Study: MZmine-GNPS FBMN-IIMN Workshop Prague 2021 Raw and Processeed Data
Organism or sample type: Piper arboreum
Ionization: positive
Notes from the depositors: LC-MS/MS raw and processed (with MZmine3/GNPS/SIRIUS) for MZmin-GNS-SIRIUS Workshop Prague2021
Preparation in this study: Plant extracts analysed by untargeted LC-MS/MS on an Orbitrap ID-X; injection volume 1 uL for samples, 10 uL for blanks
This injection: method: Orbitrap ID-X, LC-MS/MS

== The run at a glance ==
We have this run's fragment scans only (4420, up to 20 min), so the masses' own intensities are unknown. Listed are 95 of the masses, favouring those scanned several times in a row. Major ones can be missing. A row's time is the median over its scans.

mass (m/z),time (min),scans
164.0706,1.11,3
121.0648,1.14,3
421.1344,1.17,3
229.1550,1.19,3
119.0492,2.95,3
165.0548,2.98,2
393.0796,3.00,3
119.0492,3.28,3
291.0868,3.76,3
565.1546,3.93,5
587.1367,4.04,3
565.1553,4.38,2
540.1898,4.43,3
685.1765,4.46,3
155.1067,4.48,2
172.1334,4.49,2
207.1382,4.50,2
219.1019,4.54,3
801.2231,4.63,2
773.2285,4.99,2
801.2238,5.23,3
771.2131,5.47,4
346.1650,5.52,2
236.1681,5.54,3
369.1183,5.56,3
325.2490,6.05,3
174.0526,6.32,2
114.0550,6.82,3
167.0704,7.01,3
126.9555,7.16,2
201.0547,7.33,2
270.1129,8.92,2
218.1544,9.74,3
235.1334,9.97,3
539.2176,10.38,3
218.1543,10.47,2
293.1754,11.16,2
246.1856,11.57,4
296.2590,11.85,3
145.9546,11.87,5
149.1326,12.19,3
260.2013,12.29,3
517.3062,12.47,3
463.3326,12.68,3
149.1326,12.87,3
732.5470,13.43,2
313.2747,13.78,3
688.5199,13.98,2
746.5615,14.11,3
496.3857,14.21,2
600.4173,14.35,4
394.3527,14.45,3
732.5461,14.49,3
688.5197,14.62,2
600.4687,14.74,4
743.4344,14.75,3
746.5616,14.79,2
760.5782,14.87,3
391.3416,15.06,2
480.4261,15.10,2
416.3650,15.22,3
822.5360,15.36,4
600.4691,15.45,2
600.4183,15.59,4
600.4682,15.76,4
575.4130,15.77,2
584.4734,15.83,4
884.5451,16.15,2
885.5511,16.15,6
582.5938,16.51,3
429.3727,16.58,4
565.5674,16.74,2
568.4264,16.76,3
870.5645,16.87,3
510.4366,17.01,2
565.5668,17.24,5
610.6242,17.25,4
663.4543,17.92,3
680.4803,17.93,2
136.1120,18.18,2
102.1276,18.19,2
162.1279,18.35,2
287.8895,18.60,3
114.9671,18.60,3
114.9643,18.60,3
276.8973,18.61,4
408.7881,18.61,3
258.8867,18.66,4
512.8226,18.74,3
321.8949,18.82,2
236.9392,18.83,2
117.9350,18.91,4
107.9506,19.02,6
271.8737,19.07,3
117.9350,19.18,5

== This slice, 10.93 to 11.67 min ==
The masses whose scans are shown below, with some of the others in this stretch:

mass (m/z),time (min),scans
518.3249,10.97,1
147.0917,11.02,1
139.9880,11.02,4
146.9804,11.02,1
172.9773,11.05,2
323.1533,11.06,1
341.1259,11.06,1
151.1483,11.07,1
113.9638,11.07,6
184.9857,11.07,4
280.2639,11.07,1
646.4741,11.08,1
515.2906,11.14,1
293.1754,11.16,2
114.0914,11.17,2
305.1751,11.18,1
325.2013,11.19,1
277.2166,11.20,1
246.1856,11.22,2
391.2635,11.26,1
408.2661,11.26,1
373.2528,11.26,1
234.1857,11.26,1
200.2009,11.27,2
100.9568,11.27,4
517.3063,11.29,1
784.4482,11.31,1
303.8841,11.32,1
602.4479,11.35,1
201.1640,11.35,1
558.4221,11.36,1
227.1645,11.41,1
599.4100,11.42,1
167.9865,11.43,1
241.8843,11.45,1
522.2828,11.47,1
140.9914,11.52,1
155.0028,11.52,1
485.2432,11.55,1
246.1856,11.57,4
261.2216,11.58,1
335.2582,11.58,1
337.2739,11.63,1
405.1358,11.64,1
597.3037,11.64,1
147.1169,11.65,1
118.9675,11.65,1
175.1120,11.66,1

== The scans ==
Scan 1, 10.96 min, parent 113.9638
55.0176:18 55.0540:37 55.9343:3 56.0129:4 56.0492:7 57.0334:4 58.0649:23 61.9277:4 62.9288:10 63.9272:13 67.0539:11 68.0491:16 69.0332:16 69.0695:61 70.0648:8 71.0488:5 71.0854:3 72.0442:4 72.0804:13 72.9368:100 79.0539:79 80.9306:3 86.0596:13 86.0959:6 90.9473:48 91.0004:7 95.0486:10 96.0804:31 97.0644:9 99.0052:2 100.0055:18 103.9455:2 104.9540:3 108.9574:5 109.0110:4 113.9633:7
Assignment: Formula: undetermined. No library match.

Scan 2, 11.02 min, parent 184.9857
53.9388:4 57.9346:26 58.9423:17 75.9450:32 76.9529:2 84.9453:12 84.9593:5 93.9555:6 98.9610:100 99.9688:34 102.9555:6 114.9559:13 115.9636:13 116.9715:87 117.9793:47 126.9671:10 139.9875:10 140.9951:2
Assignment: Reads as inorganic or metal-containing ion. Estimated probability 0.80.

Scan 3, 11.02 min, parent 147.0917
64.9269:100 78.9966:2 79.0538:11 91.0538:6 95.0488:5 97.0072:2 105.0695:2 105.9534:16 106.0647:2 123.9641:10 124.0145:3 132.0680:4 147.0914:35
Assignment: Composition C9H11N2+; not identified further. This scan alone may not settle the call. Much of the strong signal is not assigned to this ion.

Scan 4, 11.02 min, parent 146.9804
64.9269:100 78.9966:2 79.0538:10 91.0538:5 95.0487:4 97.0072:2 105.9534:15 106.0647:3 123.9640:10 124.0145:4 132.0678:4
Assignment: Formula: undetermined. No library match.

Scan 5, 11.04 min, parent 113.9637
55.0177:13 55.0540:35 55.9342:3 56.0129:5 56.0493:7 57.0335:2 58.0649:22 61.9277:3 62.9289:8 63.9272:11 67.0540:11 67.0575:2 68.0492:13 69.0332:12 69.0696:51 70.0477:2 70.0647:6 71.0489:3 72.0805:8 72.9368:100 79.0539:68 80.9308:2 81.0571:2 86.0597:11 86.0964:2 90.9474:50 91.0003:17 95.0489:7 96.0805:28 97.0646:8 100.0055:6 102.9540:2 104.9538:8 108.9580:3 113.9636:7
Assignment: Formula: undetermined. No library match.

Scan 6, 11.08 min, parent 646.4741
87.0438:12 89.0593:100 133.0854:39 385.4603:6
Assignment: Tentatively CCCCCCCCCOCCOCCOCCOCCOCCOCCOCCOCCOCCOCCOCCO (C31H64O12, [M+NH4]+). Estimated probability 0.67. Class: Organooxygen compounds.
Peak assignments:
  133.0854: C6H13O3+
  89.0593: C4H9O2+
  87.0438: C4H7O2+
Possible structures for C31H64O12 [M+NH4]+ (probability):
  CCCCCCCCCOCCOCCOCCOCCOCCOCCOCCOCCOCCOCCOCCO (0.67)
  something else (0.33)

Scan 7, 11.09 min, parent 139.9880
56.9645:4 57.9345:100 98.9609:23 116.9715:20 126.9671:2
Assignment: Reads as inorganic or metal-containing ion. Estimated probability 0.80.

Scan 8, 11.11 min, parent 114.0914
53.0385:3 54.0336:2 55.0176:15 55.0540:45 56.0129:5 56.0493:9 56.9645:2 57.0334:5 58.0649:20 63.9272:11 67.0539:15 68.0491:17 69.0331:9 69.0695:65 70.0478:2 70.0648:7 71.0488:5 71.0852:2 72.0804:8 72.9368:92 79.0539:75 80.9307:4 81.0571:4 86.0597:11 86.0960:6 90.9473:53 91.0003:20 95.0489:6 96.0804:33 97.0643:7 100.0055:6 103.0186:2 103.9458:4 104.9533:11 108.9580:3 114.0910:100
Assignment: C6H12NO+; most likely C6H11NO as [M+H]+. No structure assigned. Estimated probability 0.79.
Peak assignments:
  114.0910: precursor
  97.0643: C6H9O+ loss of NH3
  96.0804: C6H10N+ loss of H2O
  86.0960: C5H12N+ loss of CO
  86.0597: C4H8NO+ loss of C2H4
  79.0539: C6H7+ loss of H2O + NH3
  72.0804: C4H10N+ loss of C2H2O
  71.0488: C4H7O+ loss of C2H5N
  70.0648: C4H8N+ loss of C2H4O
  69.0695: C5H9+ loss of CH3NO
  69.0331: C4H5O+ loss of C2H7N
  68.0491: C4H6N+ loss of C2H6O
  67.0539: C5H7+ loss of CH5NO
  58.0649: C3H8N+ loss of C3H4O
  57.0334: C3H5O+ loss of C3H7N
  56.0493: C3H6N+ loss of C3H6O
  56.0129: C2H2NO+ loss of C4H10
  55.0540: C4H7+ loss of C2H5NO
  55.0176: C3H3O+ loss of C3H9N
Possible structures (probability):
  Caprolactam, OC1=NCCCCC1 as [M+H]+ (0.12)
  Aminocaproic acid, NCCCCCC(=O)O as [M+H-H2O]+ (0.04)
  Leucine, CC(C)CC(N)C(=O)O as [M+H-H2O]+ (0.04)
  3-iminohexan-2-one, CCCC(=N)C(C)=O as [M+H]+ (0.03)
  something else (0.77)

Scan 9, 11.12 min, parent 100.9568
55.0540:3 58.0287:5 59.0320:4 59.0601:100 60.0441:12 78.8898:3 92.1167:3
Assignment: Formula: undetermined. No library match.

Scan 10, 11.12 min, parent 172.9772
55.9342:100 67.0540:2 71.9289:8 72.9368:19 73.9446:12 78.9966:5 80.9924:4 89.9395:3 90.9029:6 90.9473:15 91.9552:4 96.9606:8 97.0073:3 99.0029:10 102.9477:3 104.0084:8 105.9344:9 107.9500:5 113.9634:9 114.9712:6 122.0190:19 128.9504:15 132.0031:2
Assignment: Reads as inorganic or metal-containing ion. Estimated probability 0.80.

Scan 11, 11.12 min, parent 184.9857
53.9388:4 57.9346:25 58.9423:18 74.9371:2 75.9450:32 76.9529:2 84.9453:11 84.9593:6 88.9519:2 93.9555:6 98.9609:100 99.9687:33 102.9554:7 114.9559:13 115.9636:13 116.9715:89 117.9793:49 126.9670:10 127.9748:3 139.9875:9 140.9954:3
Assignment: Reads as inorganic or metal-containing ion. Estimated probability 0.80.

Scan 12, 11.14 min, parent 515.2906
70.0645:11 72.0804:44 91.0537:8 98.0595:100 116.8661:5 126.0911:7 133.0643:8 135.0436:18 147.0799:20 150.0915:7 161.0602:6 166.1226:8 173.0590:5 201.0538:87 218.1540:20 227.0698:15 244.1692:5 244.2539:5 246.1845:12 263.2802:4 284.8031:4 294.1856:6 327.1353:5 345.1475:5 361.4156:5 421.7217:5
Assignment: Small ions: 166.1226 C10H16NO+, 150.0915 C9H12NO+, 126.0911 C7H12NO+, 91.0537 C7H7+, 72.0804 C4H10N+, 70.0645 C4H8N+. Ranked ion formulas (unconfirmed): C32H39N2O4+, score 0.45. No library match.

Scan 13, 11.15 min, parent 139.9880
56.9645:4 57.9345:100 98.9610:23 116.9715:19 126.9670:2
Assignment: Reads as inorganic or metal-containing ion. Estimated probability 0.80.

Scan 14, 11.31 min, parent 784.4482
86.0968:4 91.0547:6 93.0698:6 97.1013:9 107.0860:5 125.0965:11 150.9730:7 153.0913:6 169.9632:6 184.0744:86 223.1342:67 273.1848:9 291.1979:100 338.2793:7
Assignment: Small ions: 153.0913 C9H13O2+, 97.1013 C7H13+, 93.0698 C7H9+. Formula: undetermined. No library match.

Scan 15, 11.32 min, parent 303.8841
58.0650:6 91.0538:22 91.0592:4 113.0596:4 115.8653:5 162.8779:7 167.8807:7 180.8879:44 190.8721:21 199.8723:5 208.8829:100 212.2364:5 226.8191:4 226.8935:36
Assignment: Reads as inorganic or metal-containing ion. Estimated probability 0.80.

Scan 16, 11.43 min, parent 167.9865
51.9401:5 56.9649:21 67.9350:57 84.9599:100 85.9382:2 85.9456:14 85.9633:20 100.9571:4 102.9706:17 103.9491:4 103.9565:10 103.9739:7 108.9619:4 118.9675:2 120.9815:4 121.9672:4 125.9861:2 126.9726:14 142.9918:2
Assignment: Reads as inorganic or metal-containing ion. Estimated probability 0.80.

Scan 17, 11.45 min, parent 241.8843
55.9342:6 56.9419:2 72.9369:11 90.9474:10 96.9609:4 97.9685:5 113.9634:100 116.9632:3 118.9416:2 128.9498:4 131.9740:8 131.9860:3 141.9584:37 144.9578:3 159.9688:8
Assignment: Reads as inorganic or metal-containing ion. Estimated probability 0.80.

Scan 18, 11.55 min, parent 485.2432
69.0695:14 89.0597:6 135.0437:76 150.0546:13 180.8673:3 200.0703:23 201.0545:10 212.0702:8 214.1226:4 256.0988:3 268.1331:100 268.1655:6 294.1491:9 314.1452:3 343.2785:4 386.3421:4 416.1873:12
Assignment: Small ions: 89.0597 C4H9O2+, 69.0695 C5H9+. Ranked ion formulas (unconfirmed): C30H33N2O4+, score 0.39. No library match.

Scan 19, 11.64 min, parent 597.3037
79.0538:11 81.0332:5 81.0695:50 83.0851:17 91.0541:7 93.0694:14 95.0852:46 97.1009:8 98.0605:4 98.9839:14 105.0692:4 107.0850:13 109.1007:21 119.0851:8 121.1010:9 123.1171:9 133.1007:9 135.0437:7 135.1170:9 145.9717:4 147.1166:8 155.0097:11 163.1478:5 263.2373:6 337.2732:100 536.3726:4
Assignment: Tentatively the lipid LPI 18:2 (C27H49O12P, [M+H]+). Estimated probability 0.65.
Peak assignments:
  337.2732: C21H37O3+
  263.2373: C18H31O+
  163.1478: C12H19+
  155.0097: C3H8O5P+
  147.1166: C11H15+
  135.1170: C10H15+
  135.0437: C8H7O2+
  133.1007: C10H13+
  123.1171: C9H15+
  121.1010: C9H13+
  119.0851: C9H11+
  109.1007: C8H13+
  107.0850: C8H11+
  105.0692: C8H9+
  98.9839: H4O4P+
  97.1009: C7H13+
  95.0852: C7H11+
  93.0694: C7H9+
  91.0541: C7H7+
  83.0851: C6H11+
  81.0695: C6H9+
  81.0332: C5H5O+
  79.0538: C6H7+

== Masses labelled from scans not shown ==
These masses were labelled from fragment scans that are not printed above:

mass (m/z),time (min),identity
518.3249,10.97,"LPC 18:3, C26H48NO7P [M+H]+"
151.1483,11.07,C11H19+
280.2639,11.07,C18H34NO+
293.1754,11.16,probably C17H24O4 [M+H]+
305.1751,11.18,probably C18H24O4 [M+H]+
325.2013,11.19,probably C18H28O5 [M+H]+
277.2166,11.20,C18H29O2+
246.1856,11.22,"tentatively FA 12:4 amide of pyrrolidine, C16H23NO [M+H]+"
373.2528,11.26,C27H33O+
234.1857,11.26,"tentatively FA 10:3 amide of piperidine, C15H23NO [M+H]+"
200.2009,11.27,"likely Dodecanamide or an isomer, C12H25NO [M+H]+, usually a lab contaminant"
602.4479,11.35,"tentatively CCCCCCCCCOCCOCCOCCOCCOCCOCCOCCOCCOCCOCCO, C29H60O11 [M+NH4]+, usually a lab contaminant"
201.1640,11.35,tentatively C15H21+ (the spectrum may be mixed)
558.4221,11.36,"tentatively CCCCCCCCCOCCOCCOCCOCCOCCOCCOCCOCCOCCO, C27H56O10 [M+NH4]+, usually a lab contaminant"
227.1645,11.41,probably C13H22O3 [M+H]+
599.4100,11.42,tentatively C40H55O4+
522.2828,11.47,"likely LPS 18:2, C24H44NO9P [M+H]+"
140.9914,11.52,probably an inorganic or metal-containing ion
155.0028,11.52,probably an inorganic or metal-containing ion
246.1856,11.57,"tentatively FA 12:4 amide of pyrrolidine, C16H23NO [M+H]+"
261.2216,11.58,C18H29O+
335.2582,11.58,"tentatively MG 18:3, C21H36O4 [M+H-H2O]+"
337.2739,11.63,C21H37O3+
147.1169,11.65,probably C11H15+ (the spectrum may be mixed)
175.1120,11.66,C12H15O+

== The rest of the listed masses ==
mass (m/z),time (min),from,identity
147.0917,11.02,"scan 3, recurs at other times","probably C9H11N2+ (the spectrum may be mixed) (perhaps background, or a peak's tail)"
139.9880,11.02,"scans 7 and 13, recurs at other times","probably an inorganic or metal-containing ion (perhaps background, or a peak's tail)"
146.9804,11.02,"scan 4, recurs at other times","unknown (perhaps background, or a peak's tail)"
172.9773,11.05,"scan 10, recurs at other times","probably an inorganic or metal-containing ion (perhaps background, or a peak's tail)"
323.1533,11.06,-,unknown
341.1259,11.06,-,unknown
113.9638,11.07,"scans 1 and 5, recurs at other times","unknown (perhaps background, or a peak's tail)"
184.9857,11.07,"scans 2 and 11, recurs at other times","probably an inorganic or metal-containing ion (perhaps background, or a peak's tail)"
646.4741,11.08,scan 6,"tentatively CCCCCCCCCOCCOCCOCCOCCOCCOCCOCCOCCOCCOCCOCCO, C31H64O12 [M+NH4]+, usually a lab contaminant"
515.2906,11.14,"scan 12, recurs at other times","unknown (perhaps background, or a peak's tail)"
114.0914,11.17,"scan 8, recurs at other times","probably C6H11NO [M+H]+ (perhaps background, or a peak's tail)"
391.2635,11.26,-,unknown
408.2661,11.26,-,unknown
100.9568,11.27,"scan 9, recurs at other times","unknown (perhaps background, or a peak's tail)"
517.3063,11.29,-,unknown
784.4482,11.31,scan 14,unknown
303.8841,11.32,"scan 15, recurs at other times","probably an inorganic or metal-containing ion (perhaps background, or a peak's tail)"
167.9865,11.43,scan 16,probably an inorganic or metal-containing ion
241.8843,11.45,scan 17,probably an inorganic or metal-containing ion
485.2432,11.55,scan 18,unknown
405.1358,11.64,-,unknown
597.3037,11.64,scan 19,"tentatively LPI 18:2, C27H49O12P [M+H]+"
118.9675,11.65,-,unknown